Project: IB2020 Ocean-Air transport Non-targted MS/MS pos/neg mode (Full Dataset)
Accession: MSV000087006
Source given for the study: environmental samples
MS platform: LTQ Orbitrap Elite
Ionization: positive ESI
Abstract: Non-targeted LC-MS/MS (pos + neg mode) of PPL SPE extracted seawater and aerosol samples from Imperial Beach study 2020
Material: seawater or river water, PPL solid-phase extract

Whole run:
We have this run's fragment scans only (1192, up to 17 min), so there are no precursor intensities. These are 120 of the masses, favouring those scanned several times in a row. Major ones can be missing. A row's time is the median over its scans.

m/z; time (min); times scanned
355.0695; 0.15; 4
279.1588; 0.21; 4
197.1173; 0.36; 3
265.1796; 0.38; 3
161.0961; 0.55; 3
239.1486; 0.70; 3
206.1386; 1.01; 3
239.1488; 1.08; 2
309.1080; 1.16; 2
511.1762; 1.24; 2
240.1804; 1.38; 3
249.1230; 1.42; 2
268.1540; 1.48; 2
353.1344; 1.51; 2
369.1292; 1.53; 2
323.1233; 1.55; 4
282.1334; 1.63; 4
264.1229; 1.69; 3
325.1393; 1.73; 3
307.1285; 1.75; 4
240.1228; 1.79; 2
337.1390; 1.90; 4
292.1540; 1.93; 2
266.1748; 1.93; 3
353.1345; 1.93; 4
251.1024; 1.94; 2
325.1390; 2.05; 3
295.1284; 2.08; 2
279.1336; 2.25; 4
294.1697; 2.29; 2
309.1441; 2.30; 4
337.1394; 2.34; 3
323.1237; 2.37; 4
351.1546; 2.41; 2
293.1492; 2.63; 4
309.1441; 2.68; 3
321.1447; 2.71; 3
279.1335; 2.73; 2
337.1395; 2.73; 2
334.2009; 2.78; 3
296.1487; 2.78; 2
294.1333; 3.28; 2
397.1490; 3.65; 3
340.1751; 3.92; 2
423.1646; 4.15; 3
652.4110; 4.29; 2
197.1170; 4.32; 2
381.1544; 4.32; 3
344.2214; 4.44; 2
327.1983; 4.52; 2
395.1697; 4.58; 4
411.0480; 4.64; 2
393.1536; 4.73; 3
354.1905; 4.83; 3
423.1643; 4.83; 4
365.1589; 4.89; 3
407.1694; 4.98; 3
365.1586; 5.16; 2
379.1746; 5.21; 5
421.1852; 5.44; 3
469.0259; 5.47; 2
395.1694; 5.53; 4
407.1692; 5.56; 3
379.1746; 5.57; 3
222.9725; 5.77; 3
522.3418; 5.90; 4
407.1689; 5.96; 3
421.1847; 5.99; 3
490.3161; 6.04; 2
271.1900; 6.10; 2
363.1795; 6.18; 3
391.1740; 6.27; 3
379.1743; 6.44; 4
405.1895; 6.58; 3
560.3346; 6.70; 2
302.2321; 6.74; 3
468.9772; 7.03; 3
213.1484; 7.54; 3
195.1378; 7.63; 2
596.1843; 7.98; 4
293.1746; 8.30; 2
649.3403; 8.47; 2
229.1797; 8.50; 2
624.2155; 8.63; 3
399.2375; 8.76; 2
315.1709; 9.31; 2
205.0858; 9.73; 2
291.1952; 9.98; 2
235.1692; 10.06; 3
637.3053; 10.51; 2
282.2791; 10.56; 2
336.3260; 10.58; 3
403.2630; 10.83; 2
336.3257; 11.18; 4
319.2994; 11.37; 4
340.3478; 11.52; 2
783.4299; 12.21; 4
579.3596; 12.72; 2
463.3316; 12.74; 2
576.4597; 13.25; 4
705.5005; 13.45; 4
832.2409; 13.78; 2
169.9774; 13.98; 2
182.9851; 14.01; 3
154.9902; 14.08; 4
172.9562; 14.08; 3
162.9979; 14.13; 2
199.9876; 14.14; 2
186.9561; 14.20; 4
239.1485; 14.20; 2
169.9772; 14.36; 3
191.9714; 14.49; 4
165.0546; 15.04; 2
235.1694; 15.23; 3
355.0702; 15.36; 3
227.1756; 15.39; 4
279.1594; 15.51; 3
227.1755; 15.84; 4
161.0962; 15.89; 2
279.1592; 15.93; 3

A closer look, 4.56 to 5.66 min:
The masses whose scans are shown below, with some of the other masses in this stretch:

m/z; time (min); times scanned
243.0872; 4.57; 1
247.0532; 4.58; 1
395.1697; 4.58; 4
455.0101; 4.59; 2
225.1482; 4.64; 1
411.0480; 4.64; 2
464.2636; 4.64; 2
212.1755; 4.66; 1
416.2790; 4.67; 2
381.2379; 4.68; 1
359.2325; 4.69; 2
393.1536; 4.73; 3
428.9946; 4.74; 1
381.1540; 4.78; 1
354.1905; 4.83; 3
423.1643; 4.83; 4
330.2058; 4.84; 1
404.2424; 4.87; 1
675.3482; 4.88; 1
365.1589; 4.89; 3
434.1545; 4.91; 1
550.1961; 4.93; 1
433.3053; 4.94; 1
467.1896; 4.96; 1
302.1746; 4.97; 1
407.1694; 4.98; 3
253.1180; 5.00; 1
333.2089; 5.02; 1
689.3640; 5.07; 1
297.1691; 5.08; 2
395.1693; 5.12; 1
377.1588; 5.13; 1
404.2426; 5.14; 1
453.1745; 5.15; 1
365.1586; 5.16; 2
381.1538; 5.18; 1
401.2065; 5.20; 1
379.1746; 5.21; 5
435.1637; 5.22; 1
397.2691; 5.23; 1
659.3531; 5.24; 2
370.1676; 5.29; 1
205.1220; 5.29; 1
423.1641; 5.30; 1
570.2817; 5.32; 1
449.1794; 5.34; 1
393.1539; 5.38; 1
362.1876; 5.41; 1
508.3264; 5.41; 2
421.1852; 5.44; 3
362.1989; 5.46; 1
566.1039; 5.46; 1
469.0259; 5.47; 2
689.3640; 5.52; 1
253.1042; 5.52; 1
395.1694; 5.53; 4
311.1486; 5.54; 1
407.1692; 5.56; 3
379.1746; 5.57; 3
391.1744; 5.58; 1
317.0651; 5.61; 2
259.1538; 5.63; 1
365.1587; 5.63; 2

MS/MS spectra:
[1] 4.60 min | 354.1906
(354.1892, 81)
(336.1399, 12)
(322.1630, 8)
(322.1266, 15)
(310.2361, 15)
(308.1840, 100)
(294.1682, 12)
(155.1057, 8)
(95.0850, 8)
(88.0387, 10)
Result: Ion formula probably C18H28NO6+. (p = 0.65).
Peak assignments: 88.0387 = C3H6NO2+; 95.0850 = C7H11+; 155.1057 = C9H15O2+; 294.1682 = C16H24NO4+ (loss of C2H4O2); 308.1840 = C17H26NO4+ (loss of CH2O2); 322.1630 = C17H24NO5+ (loss of CH4O); 354.1892 = precursor

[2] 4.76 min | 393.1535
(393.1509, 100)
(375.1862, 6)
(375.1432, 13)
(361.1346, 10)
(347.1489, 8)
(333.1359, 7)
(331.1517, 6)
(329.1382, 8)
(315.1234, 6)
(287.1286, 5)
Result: Ion C20H25O8+, likely [M+H]+ of C20H24O8; structure open.

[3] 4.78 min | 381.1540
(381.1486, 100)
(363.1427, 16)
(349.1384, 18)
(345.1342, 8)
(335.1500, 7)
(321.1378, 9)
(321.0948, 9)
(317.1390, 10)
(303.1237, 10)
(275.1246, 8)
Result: Mass differences fit H2O to 363.1427.

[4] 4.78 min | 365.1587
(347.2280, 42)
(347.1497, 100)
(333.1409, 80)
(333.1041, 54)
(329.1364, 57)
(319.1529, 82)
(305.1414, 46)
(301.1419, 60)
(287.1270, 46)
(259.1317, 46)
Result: Mass differences fit 2 H2O to 329.1364, CH2O2 to 319.1529, CH2O2 + H2O to 301.1419.

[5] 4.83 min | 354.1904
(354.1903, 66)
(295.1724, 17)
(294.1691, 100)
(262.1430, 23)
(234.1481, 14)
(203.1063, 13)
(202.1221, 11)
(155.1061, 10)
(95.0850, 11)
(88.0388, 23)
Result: Ion C18H28NO6+, likely [M+H]+ of C18H27NO6; structure open. (p = 0.95).
Ranked candidates for C18H27NO6 [M+H]+: COC(=O)CC1C(C(C)=CC=CC(C)C(=O)OC)CNC1C(=O)OC (in silico) (14%); something else (86%)
Peak assignments: 88.0388 = C3H6NO2+; 95.0850 = C7H11+; 155.1061 = C9H15O2+; 202.1221 = C13H16NO+; 203.1063 = C13H15O2+; 234.1481 = C14H20NO2+; 262.1430 = C15H20NO3+ (loss of C3H8O3); 294.1691 = C16H24NO4+ (loss of C2H4O2); 354.1903 = precursor

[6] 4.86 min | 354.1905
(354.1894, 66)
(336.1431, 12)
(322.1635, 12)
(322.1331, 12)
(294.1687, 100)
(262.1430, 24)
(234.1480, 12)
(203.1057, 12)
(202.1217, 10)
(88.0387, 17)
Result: Ion C18H28NO6+, likely [M+H]+ of C18H27NO6; structure open. (p = 0.94). Class: Carboxylic acids and derivatives.
Ranked candidates for C18H27NO6 [M+H]+: COC(=O)CC1C(C(C)=CC=CC(C)C(=O)OC)CNC1C(=O)OC (in silico) (12%); something else (88%)
Peak assignments: 88.0387 = C3H6NO2+; 202.1217 = C13H16NO+; 203.1057 = C13H15O2+; 234.1480 = C14H20NO2+; 262.1430 = C15H20NO3+ (loss of C3H8O3); 294.1687 = C16H24NO4+ (loss of C2H4O2); 322.1635 = C17H24NO5+ (loss of CH4O); 354.1894 = precursor

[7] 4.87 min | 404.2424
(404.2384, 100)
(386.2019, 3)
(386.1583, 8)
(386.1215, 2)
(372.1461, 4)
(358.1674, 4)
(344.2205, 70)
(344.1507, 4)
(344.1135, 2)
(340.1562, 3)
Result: Formula candidates: C23H34NO5+, score 0.13. Mass differences fit C2H4O2 to 344.2205.

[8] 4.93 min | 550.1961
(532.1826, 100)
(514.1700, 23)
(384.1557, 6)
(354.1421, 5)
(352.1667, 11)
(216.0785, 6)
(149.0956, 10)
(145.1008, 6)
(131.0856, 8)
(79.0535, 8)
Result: Ion C22H26F2N9O6+; neutral C22H25F2N9O6, RDBE 14; structure open.
Peak assignments: 79.0535 = C6H7+; 149.0956 = C10H13O+; 514.1700 = C22H23FN8O6+•; 532.1826 = C22H24F2N9O5+ (loss of H2O)

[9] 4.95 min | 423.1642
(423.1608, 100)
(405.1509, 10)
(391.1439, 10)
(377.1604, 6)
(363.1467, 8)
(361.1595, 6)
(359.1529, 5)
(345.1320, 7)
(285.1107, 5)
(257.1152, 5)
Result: Ion C21H27O9+, likely [M+H]+ of C21H26O9; structure open. A better scan would help confirm this. (p = 0.75).
Peak assignments: 257.1152 = C16H17O3+; 285.1107 = C17H17O4+; 345.1320 = C19H21O6+ (loss of C2H6O3); 423.1608 = precursor

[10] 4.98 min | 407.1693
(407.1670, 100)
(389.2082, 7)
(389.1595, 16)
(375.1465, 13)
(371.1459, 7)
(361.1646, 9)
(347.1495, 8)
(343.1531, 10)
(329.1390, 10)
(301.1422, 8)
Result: Ion C21H27O8+, likely [M+H]+ of C21H26O8; structure open.

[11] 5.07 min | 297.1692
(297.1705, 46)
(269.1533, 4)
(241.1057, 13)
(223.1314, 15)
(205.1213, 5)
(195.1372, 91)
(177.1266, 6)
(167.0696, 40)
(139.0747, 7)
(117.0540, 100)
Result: Ion formula probably C16H25O5+. (p = 0.82).
Peak assignments: 117.0540 = C5H9O3+; 139.0747 = C8H11O2+; 167.0696 = C9H11O3+; 177.1266 = C12H17O+; 195.1372 = C12H19O2+; 205.1213 = C13H17O2+ (loss of C3H8O3); 223.1314 = C13H19O3+ (loss of C3H6O2); 241.1057 = C12H17O5+ (loss of C4H8); 297.1705 = precursor

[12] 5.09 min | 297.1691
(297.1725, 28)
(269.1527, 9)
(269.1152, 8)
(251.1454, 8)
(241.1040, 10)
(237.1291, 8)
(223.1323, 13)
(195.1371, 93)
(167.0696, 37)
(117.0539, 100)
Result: Ion formula probably C16H25O5+. (p = 0.82).
Peak assignments: 117.0539 = C5H9O3+; 167.0696 = C9H11O3+; 195.1371 = C12H19O2+; 223.1323 = C13H19O3+ (loss of C3H6O2)

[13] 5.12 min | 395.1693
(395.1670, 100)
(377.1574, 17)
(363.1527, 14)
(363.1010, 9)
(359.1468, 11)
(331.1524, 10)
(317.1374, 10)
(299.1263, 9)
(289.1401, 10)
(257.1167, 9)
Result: Ion C20H27O8+, likely [M+H]+ of C20H26O8; structure open. (p = 0.90).
Peak assignments: 257.1167 = C16H17O3+; 299.1263 = C18H19O4+; 317.1374 = C18H21O5+ (loss of C2H6O3); 331.1524 = C19H23O5+ (loss of CH2O2 + H2O); 359.1468 = C20H23O6+ (loss of 2 H2O); 377.1574 = C20H25O7+ (loss of H2O); 395.1670 = precursor

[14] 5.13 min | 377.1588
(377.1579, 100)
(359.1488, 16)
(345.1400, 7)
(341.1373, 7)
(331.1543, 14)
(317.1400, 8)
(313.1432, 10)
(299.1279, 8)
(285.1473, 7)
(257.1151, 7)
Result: Elutes with scan 13, and together they fit one molecule, C20H26O8, as [M+H]+ there and [M+H-H2O]+ here. So this ion is probably C20H25O7+.

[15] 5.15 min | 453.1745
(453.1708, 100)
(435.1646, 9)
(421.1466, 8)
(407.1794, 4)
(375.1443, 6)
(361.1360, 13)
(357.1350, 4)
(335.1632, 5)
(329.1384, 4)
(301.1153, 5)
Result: Mass differences fit CH4O to 421.1466.

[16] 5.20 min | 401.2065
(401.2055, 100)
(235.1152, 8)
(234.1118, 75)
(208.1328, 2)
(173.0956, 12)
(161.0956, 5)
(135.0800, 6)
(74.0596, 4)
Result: Ion C22H29N2O5+, likely [M+H]+ of C22H28N2O5; structure open. (p = 0.87).
Ranked candidates for C22H28N2O5 [M+H]+: CC(Cc1ccc(OCC2CNC(=O)O2)cc1)NCC(O)COc1ccccc1 (in silico) (20%); something else (80%)
Peak assignments: 74.0596 = C3H8NO+; 135.0800 = C9H11O+; 161.0956 = C11H13O+; 173.0956 = C12H13O+; 234.1118 = C13H16NO3+; 401.2055 = precursor

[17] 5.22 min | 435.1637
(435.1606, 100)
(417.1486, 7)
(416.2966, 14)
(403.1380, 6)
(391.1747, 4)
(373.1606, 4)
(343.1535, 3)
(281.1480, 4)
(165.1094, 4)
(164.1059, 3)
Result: Small ions: 164.1059 C10H14NO+.

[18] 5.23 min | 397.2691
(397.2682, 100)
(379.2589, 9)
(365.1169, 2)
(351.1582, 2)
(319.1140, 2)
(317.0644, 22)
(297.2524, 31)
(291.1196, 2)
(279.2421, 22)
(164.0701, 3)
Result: Ion formula probably C21H37N2O5+. A better scan would help confirm this. (p = 0.82).
Peak assignments: 164.0701 = C9H10NO2+; 279.2421 = C17H31N2O+; 297.2524 = C17H33N2O2+; 397.2682 = precursor

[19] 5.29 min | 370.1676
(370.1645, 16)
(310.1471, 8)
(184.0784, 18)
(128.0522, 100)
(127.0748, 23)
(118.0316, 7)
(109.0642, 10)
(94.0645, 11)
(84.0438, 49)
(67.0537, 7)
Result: Ion C18H28NO5S+, likely [M+H]+ of C18H27NO5S; structure open. (p = 0.84).
Peak assignments: 67.0537 = C5H7+; 84.0438 = C4H6NO+; 94.0645 = C6H8N+; 109.0642 = C7H9O+; 118.0316 = C4H8NOS+; 127.0748 = C7H11O2+; 128.0522 = C6H10NS+; 184.0784 = C9H14NOS+; 370.1645 = precursor

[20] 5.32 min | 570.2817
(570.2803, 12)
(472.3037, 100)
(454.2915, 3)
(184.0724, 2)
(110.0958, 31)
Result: Formula candidates: C28H45NO9P+, score 0.67. The first would be C28H44NO9P as [M+H]+. Under C28H45NO9P+: assigned product ions: 472.3037 C28H42NO5+, 110.0958 C7H12N+. Mass differences fit H3PO4 to 472.3037.

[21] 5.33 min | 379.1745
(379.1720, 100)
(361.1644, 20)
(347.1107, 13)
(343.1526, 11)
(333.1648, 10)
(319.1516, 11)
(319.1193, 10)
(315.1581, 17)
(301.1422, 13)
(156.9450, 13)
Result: Ion C20H27O7+, likely [M+H]+ of C20H26O7; structure open.

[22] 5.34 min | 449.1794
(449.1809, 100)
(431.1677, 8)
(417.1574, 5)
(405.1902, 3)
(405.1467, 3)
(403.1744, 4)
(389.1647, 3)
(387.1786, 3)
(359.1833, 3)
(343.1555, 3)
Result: Ion formula probably C23H29O9+. A better scan would help confirm this.

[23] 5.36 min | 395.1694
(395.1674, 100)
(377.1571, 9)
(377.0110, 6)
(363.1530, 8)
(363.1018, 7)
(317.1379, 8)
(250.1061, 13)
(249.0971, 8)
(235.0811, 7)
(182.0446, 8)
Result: Ion C20H27O8+, likely [M+H]+ of C20H26O8; structure open.

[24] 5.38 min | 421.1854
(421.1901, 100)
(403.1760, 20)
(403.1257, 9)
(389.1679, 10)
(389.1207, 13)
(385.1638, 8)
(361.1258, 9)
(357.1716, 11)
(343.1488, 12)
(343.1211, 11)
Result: Mass differences fit 2 H2O to 385.1638.

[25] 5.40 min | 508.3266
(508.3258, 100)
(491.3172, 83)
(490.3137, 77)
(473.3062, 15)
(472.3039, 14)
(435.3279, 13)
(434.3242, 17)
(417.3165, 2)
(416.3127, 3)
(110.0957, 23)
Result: Ion C28H46NO7+, likely [M+H]+ of C28H45NO7; structure open. (p = 0.81).
Peak assignments: 110.0957 = C7H12N+; 434.3242 = C26H44NO4+ (loss of C2H2O3); 472.3039 = C28H42NO5+ (loss of 2 H2O); 490.3137 = C28H44NO6+ (loss of H2O); 508.3258 = precursor

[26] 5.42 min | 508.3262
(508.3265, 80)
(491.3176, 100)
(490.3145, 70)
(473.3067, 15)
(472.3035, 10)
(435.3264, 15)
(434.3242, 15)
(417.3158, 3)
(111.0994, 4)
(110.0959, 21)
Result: Ion C28H46NO7+, likely [M+H]+ of C28H45NO7; structure open.

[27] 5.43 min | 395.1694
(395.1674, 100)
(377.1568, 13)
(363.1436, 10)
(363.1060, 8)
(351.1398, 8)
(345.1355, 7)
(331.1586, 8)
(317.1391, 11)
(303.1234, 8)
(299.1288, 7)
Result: Composition C20H27O8+; not identified further. A better scan would help confirm this.

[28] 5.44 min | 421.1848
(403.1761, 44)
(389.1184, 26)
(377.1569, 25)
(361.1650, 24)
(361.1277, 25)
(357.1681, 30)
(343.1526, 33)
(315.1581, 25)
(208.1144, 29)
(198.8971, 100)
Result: Mass differences fit CH2O2 + H2O to 357.1681.

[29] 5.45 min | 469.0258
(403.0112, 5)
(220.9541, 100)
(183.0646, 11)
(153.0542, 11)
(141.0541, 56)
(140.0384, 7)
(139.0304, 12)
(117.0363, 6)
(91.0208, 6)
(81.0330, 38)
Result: Small ions: 153.0542 C8H9O3+, 141.0541 C7H9O3+, 81.0330 C5H5O+.

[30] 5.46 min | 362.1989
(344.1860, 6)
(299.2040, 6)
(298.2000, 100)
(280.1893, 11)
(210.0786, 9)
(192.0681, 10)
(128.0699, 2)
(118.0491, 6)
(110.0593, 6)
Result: Ion formula probably C17H32NO5S+. A better scan would help confirm this. (p = 0.79).
Peak assignments: 110.0593 = C6H8NO+; 118.0491 = C4H8NO3+; 192.0681 = C7H14NO3S+; 210.0786 = C7H16NO4S+; 280.1893 = C16H26NO3+; 298.2000 = C16H28NO4+ (loss of CH4OS)

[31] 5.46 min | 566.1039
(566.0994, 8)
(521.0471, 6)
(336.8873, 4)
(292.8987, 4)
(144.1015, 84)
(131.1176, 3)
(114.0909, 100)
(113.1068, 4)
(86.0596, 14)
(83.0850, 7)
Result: Small ions: 144.1015 C7H14NO2+, 114.0909 C6H12NO+, 86.0596 C4H8NO+, 83.0850 C6H11+.

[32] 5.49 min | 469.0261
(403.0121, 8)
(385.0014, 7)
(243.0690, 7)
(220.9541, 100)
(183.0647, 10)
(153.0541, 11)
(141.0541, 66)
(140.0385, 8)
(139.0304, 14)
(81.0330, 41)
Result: Small ions: 153.0541 C8H9O3+, 141.0541 C7H9O3+, 81.0330 C5H5O+.

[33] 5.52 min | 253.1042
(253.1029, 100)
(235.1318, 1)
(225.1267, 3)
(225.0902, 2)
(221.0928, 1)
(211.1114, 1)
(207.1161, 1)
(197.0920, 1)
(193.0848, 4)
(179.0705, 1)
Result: Ion formula probably C11H18NaO5+. A better scan would help confirm this.

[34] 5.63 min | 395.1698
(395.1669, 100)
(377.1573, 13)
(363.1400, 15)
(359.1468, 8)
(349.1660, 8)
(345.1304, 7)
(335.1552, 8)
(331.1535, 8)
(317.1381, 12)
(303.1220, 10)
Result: Composition C20H27O8+; not identified further. (p = 0.99).
Peak assignments: 303.1220 = C17H19O5+ (loss of C3H8O3); 331.1535 = C19H23O5+ (loss of CH2O2 + H2O); 359.1468 = C20H23O6+ (loss of 2 H2O); 377.1573 = C20H25O7+ (loss of H2O); 395.1669 = precursor

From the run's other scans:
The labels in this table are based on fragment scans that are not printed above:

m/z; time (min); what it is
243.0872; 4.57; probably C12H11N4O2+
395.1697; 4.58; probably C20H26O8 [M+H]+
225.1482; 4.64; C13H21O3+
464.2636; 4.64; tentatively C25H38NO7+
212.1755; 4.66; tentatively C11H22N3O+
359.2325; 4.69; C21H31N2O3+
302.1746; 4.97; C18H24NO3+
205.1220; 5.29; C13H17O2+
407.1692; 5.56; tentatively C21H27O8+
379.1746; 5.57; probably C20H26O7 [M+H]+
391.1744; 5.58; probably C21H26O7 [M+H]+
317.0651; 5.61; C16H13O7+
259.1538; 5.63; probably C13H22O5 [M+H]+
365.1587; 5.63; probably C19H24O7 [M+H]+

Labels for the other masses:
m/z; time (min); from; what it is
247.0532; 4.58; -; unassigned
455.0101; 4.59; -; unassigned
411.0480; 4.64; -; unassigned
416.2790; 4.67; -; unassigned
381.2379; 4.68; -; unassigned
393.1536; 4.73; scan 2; probably C20H24O8 [M+H]+
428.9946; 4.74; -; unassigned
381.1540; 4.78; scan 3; unassigned
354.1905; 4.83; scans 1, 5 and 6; probably C18H27NO6 [M+H]+
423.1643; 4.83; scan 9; probably C21H26O9 [M+H]+
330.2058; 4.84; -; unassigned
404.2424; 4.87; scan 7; unassigned
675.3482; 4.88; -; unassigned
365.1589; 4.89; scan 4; unassigned
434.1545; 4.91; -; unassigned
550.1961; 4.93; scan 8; C22H26F2N9O6+
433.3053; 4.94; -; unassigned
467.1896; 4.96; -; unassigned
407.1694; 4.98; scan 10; probably C21H26O8 [M+H]+
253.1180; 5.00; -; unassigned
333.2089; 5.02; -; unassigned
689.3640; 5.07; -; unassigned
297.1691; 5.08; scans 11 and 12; tentatively C16H25O5+
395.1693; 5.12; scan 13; probably C20H26O8 [M+H]+
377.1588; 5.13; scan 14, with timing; probably [M+H-H2O]+ of the molecule that gives 395.1693 (C20H26O8)
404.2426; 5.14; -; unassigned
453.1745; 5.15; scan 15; unassigned
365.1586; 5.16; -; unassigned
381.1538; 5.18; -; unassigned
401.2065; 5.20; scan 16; probably C22H28N2O5 [M+H]+
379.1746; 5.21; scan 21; probably C20H26O7 [M+H]+
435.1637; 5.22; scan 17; unassigned
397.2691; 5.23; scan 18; tentatively C21H37N2O5+
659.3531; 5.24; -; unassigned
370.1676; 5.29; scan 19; probably C18H27NO5S [M+H]+
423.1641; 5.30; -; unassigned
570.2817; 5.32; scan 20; unassigned
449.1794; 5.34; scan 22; tentatively C23H29O9+
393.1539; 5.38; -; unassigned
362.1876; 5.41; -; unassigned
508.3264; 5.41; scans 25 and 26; probably C28H45NO7 [M+H]+
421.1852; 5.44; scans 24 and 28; unassigned
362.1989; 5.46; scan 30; tentatively C17H32NO5S+
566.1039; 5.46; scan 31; unassigned
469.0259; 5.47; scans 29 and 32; unassigned
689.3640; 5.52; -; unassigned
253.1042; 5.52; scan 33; tentatively C11H18NaO5+
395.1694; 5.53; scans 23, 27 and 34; probably C20H26O8 [M+H]+
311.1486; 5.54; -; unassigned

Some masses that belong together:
- At 5.12 min, 2 masses probably come from one molecule, C20H26O8: 395.1693 [M+H]+ and 377.1588 [M+H-H2O]+.